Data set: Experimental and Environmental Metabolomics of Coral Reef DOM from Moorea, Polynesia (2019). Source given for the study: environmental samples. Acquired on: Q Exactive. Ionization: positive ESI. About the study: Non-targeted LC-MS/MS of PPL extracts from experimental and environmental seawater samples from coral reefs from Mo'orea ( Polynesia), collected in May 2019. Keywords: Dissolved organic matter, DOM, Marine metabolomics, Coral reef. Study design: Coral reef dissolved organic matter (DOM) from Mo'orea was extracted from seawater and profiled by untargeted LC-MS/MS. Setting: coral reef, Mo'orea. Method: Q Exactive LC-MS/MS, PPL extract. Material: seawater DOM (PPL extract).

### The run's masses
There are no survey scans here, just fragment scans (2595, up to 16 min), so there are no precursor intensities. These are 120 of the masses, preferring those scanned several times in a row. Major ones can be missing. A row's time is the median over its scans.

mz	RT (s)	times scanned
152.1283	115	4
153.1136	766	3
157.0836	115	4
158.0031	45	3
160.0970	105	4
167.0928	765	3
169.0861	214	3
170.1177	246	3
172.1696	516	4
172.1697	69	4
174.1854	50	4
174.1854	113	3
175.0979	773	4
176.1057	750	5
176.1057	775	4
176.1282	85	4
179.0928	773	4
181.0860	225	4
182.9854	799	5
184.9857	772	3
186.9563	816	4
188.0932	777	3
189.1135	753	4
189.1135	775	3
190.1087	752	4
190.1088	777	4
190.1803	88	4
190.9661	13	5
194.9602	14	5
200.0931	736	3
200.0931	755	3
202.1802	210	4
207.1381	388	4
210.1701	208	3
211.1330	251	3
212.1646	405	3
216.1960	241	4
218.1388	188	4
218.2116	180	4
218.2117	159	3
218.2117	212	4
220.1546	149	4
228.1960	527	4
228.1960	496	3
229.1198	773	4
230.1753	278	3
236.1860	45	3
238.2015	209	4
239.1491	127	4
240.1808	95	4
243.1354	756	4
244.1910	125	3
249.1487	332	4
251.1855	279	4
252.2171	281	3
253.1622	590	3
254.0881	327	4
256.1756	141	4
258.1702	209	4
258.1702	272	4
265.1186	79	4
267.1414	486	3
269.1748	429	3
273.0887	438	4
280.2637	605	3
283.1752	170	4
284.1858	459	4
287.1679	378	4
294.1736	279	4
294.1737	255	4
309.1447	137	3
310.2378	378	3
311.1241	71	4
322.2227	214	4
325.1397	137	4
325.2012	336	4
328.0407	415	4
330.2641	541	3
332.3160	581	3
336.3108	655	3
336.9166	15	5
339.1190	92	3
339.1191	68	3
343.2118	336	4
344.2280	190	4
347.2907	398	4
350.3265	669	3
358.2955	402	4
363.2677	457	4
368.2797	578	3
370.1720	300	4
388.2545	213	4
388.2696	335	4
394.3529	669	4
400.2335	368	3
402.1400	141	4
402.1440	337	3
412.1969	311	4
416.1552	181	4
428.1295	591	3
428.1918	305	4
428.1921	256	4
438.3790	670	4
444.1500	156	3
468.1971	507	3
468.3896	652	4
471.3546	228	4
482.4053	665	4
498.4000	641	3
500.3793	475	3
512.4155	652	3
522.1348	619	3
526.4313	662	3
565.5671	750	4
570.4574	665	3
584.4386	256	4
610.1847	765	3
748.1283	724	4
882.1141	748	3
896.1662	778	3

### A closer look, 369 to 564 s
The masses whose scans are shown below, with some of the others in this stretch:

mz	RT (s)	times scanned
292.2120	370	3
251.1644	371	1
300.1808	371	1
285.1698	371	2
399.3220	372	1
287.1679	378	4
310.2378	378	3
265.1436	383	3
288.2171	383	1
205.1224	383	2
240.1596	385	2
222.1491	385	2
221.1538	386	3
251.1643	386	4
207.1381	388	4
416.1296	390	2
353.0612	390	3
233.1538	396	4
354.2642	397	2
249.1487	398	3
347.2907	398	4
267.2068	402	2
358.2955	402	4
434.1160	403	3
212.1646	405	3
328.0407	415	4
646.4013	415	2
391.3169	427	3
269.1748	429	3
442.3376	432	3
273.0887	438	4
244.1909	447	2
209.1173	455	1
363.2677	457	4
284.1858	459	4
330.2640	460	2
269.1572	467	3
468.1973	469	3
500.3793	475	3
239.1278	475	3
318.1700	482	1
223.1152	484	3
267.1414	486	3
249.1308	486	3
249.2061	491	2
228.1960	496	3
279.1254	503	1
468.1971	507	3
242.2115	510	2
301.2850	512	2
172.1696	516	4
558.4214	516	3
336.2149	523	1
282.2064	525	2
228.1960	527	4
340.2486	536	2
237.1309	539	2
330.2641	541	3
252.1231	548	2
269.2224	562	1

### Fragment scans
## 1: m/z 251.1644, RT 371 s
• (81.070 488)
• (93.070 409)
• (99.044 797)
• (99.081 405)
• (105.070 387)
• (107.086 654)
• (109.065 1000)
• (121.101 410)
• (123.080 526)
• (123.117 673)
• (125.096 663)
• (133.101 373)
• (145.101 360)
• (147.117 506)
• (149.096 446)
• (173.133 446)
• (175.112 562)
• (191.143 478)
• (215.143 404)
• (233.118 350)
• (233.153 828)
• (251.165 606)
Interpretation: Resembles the [M+H-2H2O]+ spectrum of Dihydroartemisinin (CC1CCC2C(C)C(O)OC3OC4(C)CCC1C32OO4, m/z 249.1485); the precursor differs by +H2. Ion formula C15H23O3+. The formula is firmer than the structure.
Peaks: 251.165 precursor; 233.153 C15H21O2+ loss of H2O; 215.143 C15H19O+ loss of 2 H2O; 191.143 C13H19O+ loss of C2H4O2; 175.112 C12H15O+ loss of C3H8O2; 173.133 C13H17+ loss of C2H6O3; 149.096 C10H13O+; 147.117 C11H15+; 145.101 C11H13+; 133.101 C10H13+; 125.096 C8H13O+; 123.117 C9H15+; 123.080 C8H11O+; 121.101 C9H13+; 109.065 C7H9O+; 107.086 C8H11+; 105.070 C8H9+; 99.081 C6H11O+; 93.070 C7H9+; 81.070 C6H9+

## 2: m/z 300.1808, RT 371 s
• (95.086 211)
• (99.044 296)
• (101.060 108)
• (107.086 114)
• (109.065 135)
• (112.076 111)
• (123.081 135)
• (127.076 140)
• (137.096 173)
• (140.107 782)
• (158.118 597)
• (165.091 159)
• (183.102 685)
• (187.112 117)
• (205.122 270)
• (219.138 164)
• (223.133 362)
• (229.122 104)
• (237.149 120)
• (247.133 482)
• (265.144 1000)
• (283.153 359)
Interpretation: Ion formula C15H26NO5+; adduct and structure open.
Peaks: 283.153 C15H23O5+ loss of NH3; 265.144 C15H21O4+ loss of H2O + NH3; 247.133 C15H19O3+ loss of 2 H2O + NH3; 237.149 C14H21O3+ loss of CH5NO2; 229.122 C15H17O2+; 223.133 C13H19O3+ loss of C2H7NO2; 219.138 C14H19O2+; 205.122 C13H17O2+; 187.112 C13H15O+; 183.102 C10H15O3+; 165.091 C10H13O2+; 158.118 C8H16NO2+; 137.096 C9H13O+; 127.076 C7H11O2+; 123.081 C8H11O+; 109.065 C7H9O+; 107.086 C8H11+; 101.060 C5H9O2+; 99.044 C5H7O2+; 95.086 C7H11+

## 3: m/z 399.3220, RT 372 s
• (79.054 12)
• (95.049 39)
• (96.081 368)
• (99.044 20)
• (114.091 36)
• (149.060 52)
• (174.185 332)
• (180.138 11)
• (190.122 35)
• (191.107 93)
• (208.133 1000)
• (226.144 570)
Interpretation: Level 4: C22H42N2O4 | [M+H]+.
Peaks: 226.144 C12H20NO3+; 208.133 C12H18NO2+; 191.107 C12H15O2+; 174.185 C10H24NO+; 149.060 C9H9O2+; 96.081 C6H10N+

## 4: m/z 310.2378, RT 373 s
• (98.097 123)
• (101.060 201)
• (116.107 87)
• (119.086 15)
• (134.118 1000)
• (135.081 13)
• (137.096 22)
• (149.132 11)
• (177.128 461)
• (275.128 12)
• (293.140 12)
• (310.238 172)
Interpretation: C18H32NO3+; most likely C18H31NO3 as [M+H]+. No structure assigned. Likely class: Benzene and substituted derivatives.
Peaks: 310.238 precursor; 177.128 C12H17O+; 134.118 C6H16NO2+; 116.107 C6H14NO+; 101.060 C5H9O2+; 98.097 C6H12N+

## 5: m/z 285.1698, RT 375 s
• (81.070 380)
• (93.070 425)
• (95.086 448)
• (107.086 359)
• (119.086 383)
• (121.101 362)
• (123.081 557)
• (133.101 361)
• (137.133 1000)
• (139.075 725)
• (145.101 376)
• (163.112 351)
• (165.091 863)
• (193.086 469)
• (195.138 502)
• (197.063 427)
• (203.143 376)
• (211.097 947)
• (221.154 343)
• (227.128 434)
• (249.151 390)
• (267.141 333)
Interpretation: Ion formula C15H25O5+; adduct and structure open.
Peaks: 227.128 C12H19O4+ loss of C3H6O; 221.154 C14H21O2+ loss of CH2O2 + H2O; 211.097 C11H15O4+ loss of C4H10O; 203.143 C14H19O+; 195.138 C12H19O2+ loss of C3H6O3; 165.091 C10H13O2+; 163.112 C11H15O+; 145.101 C11H13+; 139.075 C8H11O2+; 137.133 C10H17+; 133.101 C10H13+; 123.081 C8H11O+; 121.101 C9H13+; 119.086 C9H11+; 107.086 C8H11+; 95.086 C7H11+; 93.070 C7H9+; 81.070 C6H9+

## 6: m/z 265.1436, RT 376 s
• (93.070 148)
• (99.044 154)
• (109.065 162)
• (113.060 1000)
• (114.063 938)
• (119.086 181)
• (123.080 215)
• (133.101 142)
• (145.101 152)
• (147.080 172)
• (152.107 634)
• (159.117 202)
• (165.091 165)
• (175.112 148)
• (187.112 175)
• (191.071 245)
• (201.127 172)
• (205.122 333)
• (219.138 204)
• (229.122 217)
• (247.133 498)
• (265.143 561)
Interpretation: Ion formula C15H21O4+; adduct and structure open.
Peaks: 265.143 precursor; 247.133 C15H19O3+ loss of H2O; 229.122 C15H17O2+ loss of 2 H2O; 219.138 C14H19O2+ loss of CH2O2; 205.122 C13H17O2+ loss of C2H4O2; 201.127 C14H17O+ loss of CH2O2 + H2O; 191.071 C11H11O3+ loss of C4H10O; 187.112 C13H15O+ loss of C2H6O3; 175.112 C12H15O+ loss of C3H6O3; 165.091 C10H13O2+; 159.117 C12H15+; 147.080 C10H11O+; 145.101 C11H13+; 133.101 C10H13+; 123.080 C8H11O+; 119.086 C9H11+; 113.060 C6H9O2+; 109.065 C7H9O+; 99.044 C5H7O2+; 93.070 C7H9+

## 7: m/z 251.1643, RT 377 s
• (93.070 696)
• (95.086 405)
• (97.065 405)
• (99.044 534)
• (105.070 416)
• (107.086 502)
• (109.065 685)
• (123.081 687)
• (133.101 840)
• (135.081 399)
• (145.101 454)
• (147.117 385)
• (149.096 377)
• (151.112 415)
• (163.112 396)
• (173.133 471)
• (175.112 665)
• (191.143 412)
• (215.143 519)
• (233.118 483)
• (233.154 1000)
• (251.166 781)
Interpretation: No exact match. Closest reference: Dihydroartemisinin, CC1CCC2C(C)C(O)OC3OC4(C)CCC1C32OO4 ([M+H-2H2O]+ 249.1485), shifted by +2.0157 (+H2). Ion formula C15H23O3+. Treat the relationship as a lead only.
Peaks: 251.166 precursor; 233.154 C15H21O2+ loss of H2O; 215.143 C15H19O+ loss of 2 H2O; 191.143 C13H19O+ loss of C2H4O2; 175.112 C12H15O+ loss of C3H8O2; 173.133 C13H17+ loss of C2H6O3; 163.112 C11H15O+ loss of C4H8O2; 151.112 C10H15O+; 149.096 C10H13O+; 147.117 C11H15+; 145.101 C11H13+; 135.081 C9H11O+; 133.101 C10H13+; 123.081 C8H11O+; 109.065 C7H9O+; 107.086 C8H11+; 105.070 C8H9+; 97.065 C6H9O+; 95.086 C7H11+; 93.070 C7H9+

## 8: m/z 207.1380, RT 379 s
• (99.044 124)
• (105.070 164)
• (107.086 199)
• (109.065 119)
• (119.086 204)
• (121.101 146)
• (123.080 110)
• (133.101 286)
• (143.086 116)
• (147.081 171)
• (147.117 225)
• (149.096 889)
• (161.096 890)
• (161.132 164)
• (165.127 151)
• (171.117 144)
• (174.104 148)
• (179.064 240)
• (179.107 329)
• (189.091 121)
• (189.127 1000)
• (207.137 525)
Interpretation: Ion formula C13H19O2+; adduct and structure open.
Peaks: 207.137 precursor; 189.127 C13H17O+ loss of H2O; 179.107 C11H15O2+ loss of C2H4; 174.104 C12H14O+•; 171.117 C13H15+ loss of 2 H2O; 165.127 C11H17O+ loss of C2H2O; 161.132 C12H17+ loss of CH2O2; 161.096 C11H13O+ loss of C2H6O; 149.096 C10H13O+ loss of C3H6O; 147.117 C11H15+ loss of C2H4O2; 147.081 C10H11O+ loss of C3H8O; 143.086 C11H11+; 133.101 C10H13+ loss of C3H6O2; 123.080 C8H11O+ loss of C5H8O; 121.101 C9H13+ loss of C4H6O2; 119.086 C9H11+ loss of C4H8O2; 109.065 C7H9O+ loss of C6H10O; 107.086 C8H11+; 105.070 C8H9+; 99.044 C5H7O2+

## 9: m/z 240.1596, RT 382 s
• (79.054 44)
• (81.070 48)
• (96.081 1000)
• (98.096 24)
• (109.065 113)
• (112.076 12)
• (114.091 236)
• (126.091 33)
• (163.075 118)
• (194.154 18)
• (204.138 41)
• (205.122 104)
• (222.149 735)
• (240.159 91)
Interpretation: Ion formula C13H22NO3+; adduct and structure open.
Peaks: 240.159 precursor; 222.149 C13H20NO2+ loss of H2O; 205.122 C13H17O2+ loss of H2O + NH3; 204.138 C13H18NO+ loss of 2 H2O; 163.075 C10H11O2+; 114.091 C6H12NO+; 109.065 C7H9O+; 96.081 C6H10N+; 81.070 C6H9+; 79.054 C6H7+

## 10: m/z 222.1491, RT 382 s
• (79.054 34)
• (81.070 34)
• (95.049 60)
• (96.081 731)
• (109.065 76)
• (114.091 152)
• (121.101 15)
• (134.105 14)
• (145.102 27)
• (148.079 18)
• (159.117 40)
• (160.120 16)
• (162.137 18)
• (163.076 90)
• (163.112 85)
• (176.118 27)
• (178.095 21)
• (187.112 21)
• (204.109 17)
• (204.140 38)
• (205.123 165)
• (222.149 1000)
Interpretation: Ion formula C13H20NO2+; adduct and structure open.
Peaks: 222.149 precursor; 205.123 C13H17O2+ loss of NH3; 163.112 C11H15O+ loss of C2H5NO; 163.076 C10H11O2+ loss of C3H9N; 159.117 C12H15+ loss of CH5NO2; 114.091 C6H12NO+; 109.065 C7H9O+; 96.081 C6H10N+; 95.049 C6H7O+; 81.070 C6H9+; 79.054 C6H7+

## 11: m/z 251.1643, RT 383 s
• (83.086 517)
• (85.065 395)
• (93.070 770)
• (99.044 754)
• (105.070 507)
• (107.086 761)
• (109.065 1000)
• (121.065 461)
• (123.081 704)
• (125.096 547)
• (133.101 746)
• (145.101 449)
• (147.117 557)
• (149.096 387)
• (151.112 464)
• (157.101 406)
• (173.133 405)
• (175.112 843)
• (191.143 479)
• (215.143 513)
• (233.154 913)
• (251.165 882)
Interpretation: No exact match. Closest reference: Dihydroartemisinin, CC1CCC2C(C)C(O)OC3OC4(C)CCC1C32OO4 ([M+H-2H2O]+ 249.1485), shifted by +2.0157 (+H2). That gives C15H23O3+. Treat the relationship as a lead only.
Peaks: 251.165 precursor; 233.154 C15H21O2+ loss of H2O; 215.143 C15H19O+ loss of 2 H2O; 191.143 C13H19O+ loss of C2H4O2; 175.112 C12H15O+ loss of C3H8O2; 173.133 C13H17+ loss of C2H6O3; 157.101 C12H13+; 151.112 C10H15O+; 149.096 C10H13O+; 147.117 C11H15+; 145.101 C11H13+; 133.101 C10H13+; 125.096 C8H13O+; 123.081 C8H11O+; 121.065 C8H9O+; 109.065 C7H9O+; 107.086 C8H11+; 105.070 C8H9+; 93.070 C7H9+; 85.065 C5H9O+; 83.086 C6H11+

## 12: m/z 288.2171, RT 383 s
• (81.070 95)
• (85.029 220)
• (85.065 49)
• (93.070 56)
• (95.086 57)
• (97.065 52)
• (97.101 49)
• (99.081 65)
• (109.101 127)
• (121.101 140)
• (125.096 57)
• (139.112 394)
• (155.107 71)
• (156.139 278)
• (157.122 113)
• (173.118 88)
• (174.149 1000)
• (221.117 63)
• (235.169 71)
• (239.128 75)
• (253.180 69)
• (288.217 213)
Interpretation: Ion formula C15H30NO4+; adduct and structure open.
Peaks: 288.217 precursor; 253.180 C15H25O3+ loss of H2O + NH3; 235.169 C15H23O2+ loss of 2 H2O + NH3; 174.149 C9H20NO2+; 173.118 C9H17O3+; 157.122 C9H17O2+; 156.139 C9H18NO+; 155.107 C9H15O2+; 139.112 C9H15O+; 125.096 C8H13O+; 121.101 C9H13+; 109.101 C8H13+; 99.081 C6H11O+; 97.101 C7H13+; 97.065 C6H9O+; 95.086 C7H11+; 93.070 C7H9+; 85.065 C5H9O+; 85.029 C4H5O2+; 81.070 C6H9+

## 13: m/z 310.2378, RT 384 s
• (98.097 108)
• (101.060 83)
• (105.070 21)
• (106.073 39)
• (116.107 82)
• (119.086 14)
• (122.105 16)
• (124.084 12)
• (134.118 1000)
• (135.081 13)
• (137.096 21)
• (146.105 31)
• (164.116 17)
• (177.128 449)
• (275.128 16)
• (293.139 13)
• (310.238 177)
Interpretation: C18H32NO3+; most likely C18H31NO3 as [M+H]+. No structure assigned. Likely class: Benzene and substituted derivatives.
Peaks: 310.238 precursor; 177.128 C12H17O+; 134.118 C6H16NO2+; 116.107 C6H14NO+; 101.060 C5H9O2+; 98.097 C6H12N+

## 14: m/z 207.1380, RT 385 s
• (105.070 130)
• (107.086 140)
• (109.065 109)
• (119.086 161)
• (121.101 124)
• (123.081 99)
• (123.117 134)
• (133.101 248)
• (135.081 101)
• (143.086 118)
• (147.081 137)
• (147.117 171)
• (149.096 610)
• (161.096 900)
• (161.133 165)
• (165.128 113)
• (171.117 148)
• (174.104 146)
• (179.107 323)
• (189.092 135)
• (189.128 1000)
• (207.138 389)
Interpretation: Ion formula C13H19O2+; adduct and structure open.
Peaks: 207.138 precursor; 189.128 C13H17O+ loss of H2O; 179.107 C11H15O2+ loss of C2H4; 174.104 C12H14O+•; 171.117 C13H15+ loss of 2 H2O; 165.128 C11H17O+ loss of C2H2O; 161.133 C12H17+ loss of CH2O2; 161.096 C11H13O+ loss of C2H6O; 149.096 C10H13O+ loss of C3H6O; 147.117 C11H15+ loss of C2H4O2; 147.081 C10H11O+ loss of C3H8O; 143.086 C11H11+; 135.081 C9H11O+ loss of C4H8O; 133.101 C10H13+ loss of C3H6O2; 123.117 C9H15+ loss of C4H4O2; 123.081 C8H11O+ loss of C5H8O; 121.101 C9H13+ loss of C4H6O2; 119.086 C9H11+ loss of C4H8O2; 109.065 C7H9O+ loss of C6H10O; 107.086 C8H11+; 105.070 C8H9+

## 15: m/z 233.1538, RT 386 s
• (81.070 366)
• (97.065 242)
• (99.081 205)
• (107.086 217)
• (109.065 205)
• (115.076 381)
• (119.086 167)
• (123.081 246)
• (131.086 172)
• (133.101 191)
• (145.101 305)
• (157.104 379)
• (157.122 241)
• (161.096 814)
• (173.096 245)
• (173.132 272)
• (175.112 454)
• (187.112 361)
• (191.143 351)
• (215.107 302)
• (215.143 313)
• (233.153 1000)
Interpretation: Ion formula C15H21O2+; adduct and structure open.
Peaks: 233.153 precursor; 215.143 C15H19O+ loss of H2O; 191.143 C13H19O+ loss of C2H2O; 187.112 C13H15O+ loss of C2H6O; 175.112 C12H15O+ loss of C3H6O; 173.132 C13H17+ loss of C2H4O2; 173.096 C12H13O+ loss of C3H8O; 161.096 C11H13O+ loss of C4H8O; 157.122 C9H17O2+ loss of C6H4; 145.101 C11H13+ loss of C4H8O2; 133.101 C10H13+; 131.086 C10H11+; 123.081 C8H11O+; 119.086 C9H11+; 115.076 C6H11O2+; 109.065 C7H9O+; 107.086 C8H11+; 99.081 C6H11O+; 97.065 C6H9O+; 81.070 C6H9+

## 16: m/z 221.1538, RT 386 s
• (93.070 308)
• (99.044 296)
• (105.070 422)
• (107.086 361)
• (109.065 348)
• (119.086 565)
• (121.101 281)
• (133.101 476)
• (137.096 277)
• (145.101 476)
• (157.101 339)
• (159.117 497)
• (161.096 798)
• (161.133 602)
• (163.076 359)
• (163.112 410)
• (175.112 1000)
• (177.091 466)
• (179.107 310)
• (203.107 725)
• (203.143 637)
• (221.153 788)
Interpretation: Ion formula C14H21O2+; adduct and structure open.
Peaks: 221.153 precursor; 203.143 C14H19O+ loss of H2O; 179.107 C11H15O2+ loss of C3H6; 177.091 C11H13O2+ loss of C3H8; 175.112 C12H15O+ loss of C2H6O; 163.112 C11H15O+ loss of C3H6O; 163.076 C10H11O2+ loss of C4H10; 161.133 C12H17+ loss of C2H4O2; 161.096 C11H13O+ loss of C3H8O; 159.117 C12H15+ loss of C2H6O2; 157.101 C12H13+; 145.101 C11H13+ loss of C3H8O2; 137.096 C9H13O+ loss of C5H8O; 133.101 C10H13+ loss of C4H8O2; 121.101 C9H13+; 119.086 C9H11+; 109.065 C7H9O+; 107.086 C8H11+; 105.070 C8H9+; 99.044 C5H7O2+; 93.070 C7H9+

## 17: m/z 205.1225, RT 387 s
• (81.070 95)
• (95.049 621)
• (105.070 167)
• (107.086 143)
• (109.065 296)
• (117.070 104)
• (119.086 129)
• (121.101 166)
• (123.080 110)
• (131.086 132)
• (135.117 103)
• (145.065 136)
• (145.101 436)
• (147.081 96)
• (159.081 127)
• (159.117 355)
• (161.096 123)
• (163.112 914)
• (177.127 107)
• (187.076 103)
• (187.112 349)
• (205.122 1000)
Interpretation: Ion formula C13H17O2+; adduct and structure open.
Peaks: 205.122 precursor; 187.112 C13H15O+ loss of H2O; 177.127 C12H17O+ loss of CO; 163.112 C11H15O+ loss of C2H2O; 161.096 C11H13O+ loss of C2H4O; 159.117 C12H15+ loss of CH2O2; 159.081 C11H11O+ loss of C2H6O; 147.081 C10H11O+ loss of C3H6O; 145.101 C11H13+ loss of C2H4O2; 145.065 C10H9O+ loss of C3H8O; 135.117 C10H15+ loss of C3H2O2; 131.086 C10H11+ loss of C3H6O2; 123.080 C8H11O+ loss of C5H6O; 121.101 C9H13+ loss of C4H4O2; 119.086 C9H11+ loss of C4H6O2; 117.070 C9H9+ loss of C4H8O2; 109.065 C7H9O+ loss of C6H8O; 107.086 C8H11+ loss of C5H6O2; 105.070 C8H9+; 95.049 C6H7O+; 81.070 C6H9+

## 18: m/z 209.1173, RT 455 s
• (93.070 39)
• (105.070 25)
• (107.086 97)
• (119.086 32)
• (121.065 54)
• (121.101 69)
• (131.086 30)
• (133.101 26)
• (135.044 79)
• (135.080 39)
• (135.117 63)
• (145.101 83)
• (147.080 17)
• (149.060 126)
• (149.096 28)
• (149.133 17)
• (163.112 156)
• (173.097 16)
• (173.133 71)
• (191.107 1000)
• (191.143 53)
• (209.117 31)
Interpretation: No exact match. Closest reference: Loliolide, CC1(C)CC(O)CC2(C)OC(=O)C=C12 ([M+H]+ 197.1172), shifted by +12.0000 (+C). Ion C12H17O3+, neutral C12H16O3. The link is tentative.
Peaks: 209.117 precursor; 191.107 C12H15O2+ loss of H2O; 173.097 C12H13O+ loss of 2 H2O; 163.112 C11H15O+ loss of CH2O2; 149.096 C10H13O+ loss of C2H4O2; 149.060 C9H9O2+ loss of C3H8O; 147.080 C10H11O+ loss of C2H6O2; 145.101 C11H13+ loss of CH2O2 + H2O; 135.117 C10H15+ loss of C2H2O3; 135.080 C9H11O+ loss of C3H6O2; 135.044 C8H7O2+ loss of C4H10O; 133.101 C10H13+ loss of C2H4O3; 131.086 C10H11+ loss of C2H6O3; 121.101 C9H13+ loss of C3H4O3; 121.065 C8H9O+ loss of C4H8O2; 119.086 C9H11+ loss of C3H6O3; 107.086 C8H11+; 105.070 C8H9+; 93.070 C7H9+

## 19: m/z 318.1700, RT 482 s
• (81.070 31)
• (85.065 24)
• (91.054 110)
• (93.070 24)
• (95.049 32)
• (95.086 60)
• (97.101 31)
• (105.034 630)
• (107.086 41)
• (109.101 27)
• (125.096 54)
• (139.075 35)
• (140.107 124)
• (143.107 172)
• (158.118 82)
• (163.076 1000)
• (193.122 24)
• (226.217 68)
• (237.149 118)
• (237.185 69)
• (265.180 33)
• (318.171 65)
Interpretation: Ion formula C18H24NO4+; adduct and structure open.
Peaks: 318.171 precursor; 237.149 C14H21O3+ loss of C4H3NO; 163.076 C10H11O2+; 158.118 C8H16NO2+; 143.107 C8H15O2+; 125.096 C8H13O+; 107.086 C8H11+; 105.034 C7H5O+; 95.086 C7H11+; 91.054 C7H7+

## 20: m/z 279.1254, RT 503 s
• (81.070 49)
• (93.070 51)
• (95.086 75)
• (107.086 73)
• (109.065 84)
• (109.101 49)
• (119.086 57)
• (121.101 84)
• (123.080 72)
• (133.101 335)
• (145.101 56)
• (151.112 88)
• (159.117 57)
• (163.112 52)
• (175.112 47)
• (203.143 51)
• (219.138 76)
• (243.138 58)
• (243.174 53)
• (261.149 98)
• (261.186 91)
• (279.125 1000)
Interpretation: C11H20N4NaOS+; most likely C11H20N4OS as [M+Na]+. No structure assigned. Another ion of the same compound would help confirm this.
Peaks: 279.125 precursor; 123.080 C8H11O+; 121.101 C9H13+; 119.086 C9H11+; 109.101 C8H13+; 109.065 C7H9O+; 107.086 C8H11+; 95.086 C7H11+; 93.070 C7H9+; 81.070 C6H9+

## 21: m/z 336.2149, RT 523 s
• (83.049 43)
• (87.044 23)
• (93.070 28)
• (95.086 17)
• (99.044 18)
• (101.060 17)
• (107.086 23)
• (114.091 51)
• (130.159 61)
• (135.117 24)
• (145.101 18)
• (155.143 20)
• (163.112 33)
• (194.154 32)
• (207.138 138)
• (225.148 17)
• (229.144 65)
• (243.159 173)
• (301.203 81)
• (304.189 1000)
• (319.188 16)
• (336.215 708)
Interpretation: Ion formula C17H31NNaO4+; adduct and structure open. Another ion of the same compound would help confirm this.
Peaks: 336.215 precursor; 304.189 C16H27NNaO3+ loss of CH4O; 243.159 C13H23O4+ loss of C4H8NNa; 229.144 C12H21O4+; 207.138 C13H19O2+; 130.159 C8H20N+; 114.091 C6H12NO+; 83.049 C5H7O+

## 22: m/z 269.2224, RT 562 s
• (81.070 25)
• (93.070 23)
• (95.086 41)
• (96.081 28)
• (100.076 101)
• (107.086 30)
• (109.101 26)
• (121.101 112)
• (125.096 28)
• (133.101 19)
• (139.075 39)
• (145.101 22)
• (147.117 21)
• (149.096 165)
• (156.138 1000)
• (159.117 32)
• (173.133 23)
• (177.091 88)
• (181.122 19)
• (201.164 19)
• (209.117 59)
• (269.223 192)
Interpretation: Ion formula C15H29N2O2+; adduct and structure open. Another ion of the same compound would help confirm this.
Peaks: 269.223 precursor; 156.138 C9H18NO+; 121.101 C9H13+; 100.076 C5H10NO+; 95.086 C7H11+

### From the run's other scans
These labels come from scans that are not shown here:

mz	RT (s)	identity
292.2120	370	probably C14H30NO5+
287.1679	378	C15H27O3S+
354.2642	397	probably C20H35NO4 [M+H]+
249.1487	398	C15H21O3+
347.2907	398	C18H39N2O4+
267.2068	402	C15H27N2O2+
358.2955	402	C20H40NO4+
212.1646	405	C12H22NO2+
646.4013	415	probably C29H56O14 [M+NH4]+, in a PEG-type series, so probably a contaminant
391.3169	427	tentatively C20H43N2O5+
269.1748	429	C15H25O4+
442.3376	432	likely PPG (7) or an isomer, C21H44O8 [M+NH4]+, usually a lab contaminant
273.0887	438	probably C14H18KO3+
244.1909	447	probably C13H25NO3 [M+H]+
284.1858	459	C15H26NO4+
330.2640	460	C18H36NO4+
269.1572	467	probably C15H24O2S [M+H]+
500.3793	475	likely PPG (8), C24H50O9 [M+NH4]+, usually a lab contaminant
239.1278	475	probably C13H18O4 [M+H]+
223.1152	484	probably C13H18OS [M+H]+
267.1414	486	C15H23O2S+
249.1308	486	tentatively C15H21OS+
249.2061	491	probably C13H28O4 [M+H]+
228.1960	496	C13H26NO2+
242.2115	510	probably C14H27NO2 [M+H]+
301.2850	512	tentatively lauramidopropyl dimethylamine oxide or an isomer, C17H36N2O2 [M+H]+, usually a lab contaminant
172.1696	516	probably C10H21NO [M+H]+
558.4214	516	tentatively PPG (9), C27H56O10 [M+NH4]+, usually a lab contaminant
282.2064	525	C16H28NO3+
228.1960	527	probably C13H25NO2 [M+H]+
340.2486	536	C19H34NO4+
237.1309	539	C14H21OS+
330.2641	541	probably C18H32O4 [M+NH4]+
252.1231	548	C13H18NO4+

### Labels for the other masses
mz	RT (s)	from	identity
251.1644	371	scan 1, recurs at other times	C15H23O3+ (perhaps background, or a peak's tail)
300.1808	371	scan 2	C15H26NO5+
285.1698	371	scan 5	C15H25O5+
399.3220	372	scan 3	probably C22H42N2O4 [M+H]+
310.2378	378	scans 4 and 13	probably C18H31NO3 [M+H]+
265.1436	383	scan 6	C15H21O4+
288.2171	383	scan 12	C15H30NO4+
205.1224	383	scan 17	C13H17O2+
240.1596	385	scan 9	C13H22NO3+
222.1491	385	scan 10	C13H20NO2+
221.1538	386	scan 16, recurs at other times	C14H21O2+ (perhaps background, or a peak's tail)
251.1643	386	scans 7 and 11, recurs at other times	C15H23O3+ (perhaps background, or a peak's tail)
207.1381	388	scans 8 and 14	C13H19O2+
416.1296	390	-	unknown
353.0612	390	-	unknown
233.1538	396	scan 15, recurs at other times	C15H21O2+ (perhaps background, or a peak's tail)
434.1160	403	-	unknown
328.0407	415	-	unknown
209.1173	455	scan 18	probably C12H16O3 [M+H]+
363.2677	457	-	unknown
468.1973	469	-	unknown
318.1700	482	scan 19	C18H24NO4+
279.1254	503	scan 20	probably C11H20N4OS [M+Na]+
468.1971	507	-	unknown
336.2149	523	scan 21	probably C17H31NNaO4+
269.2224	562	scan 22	probably C15H29N2O2+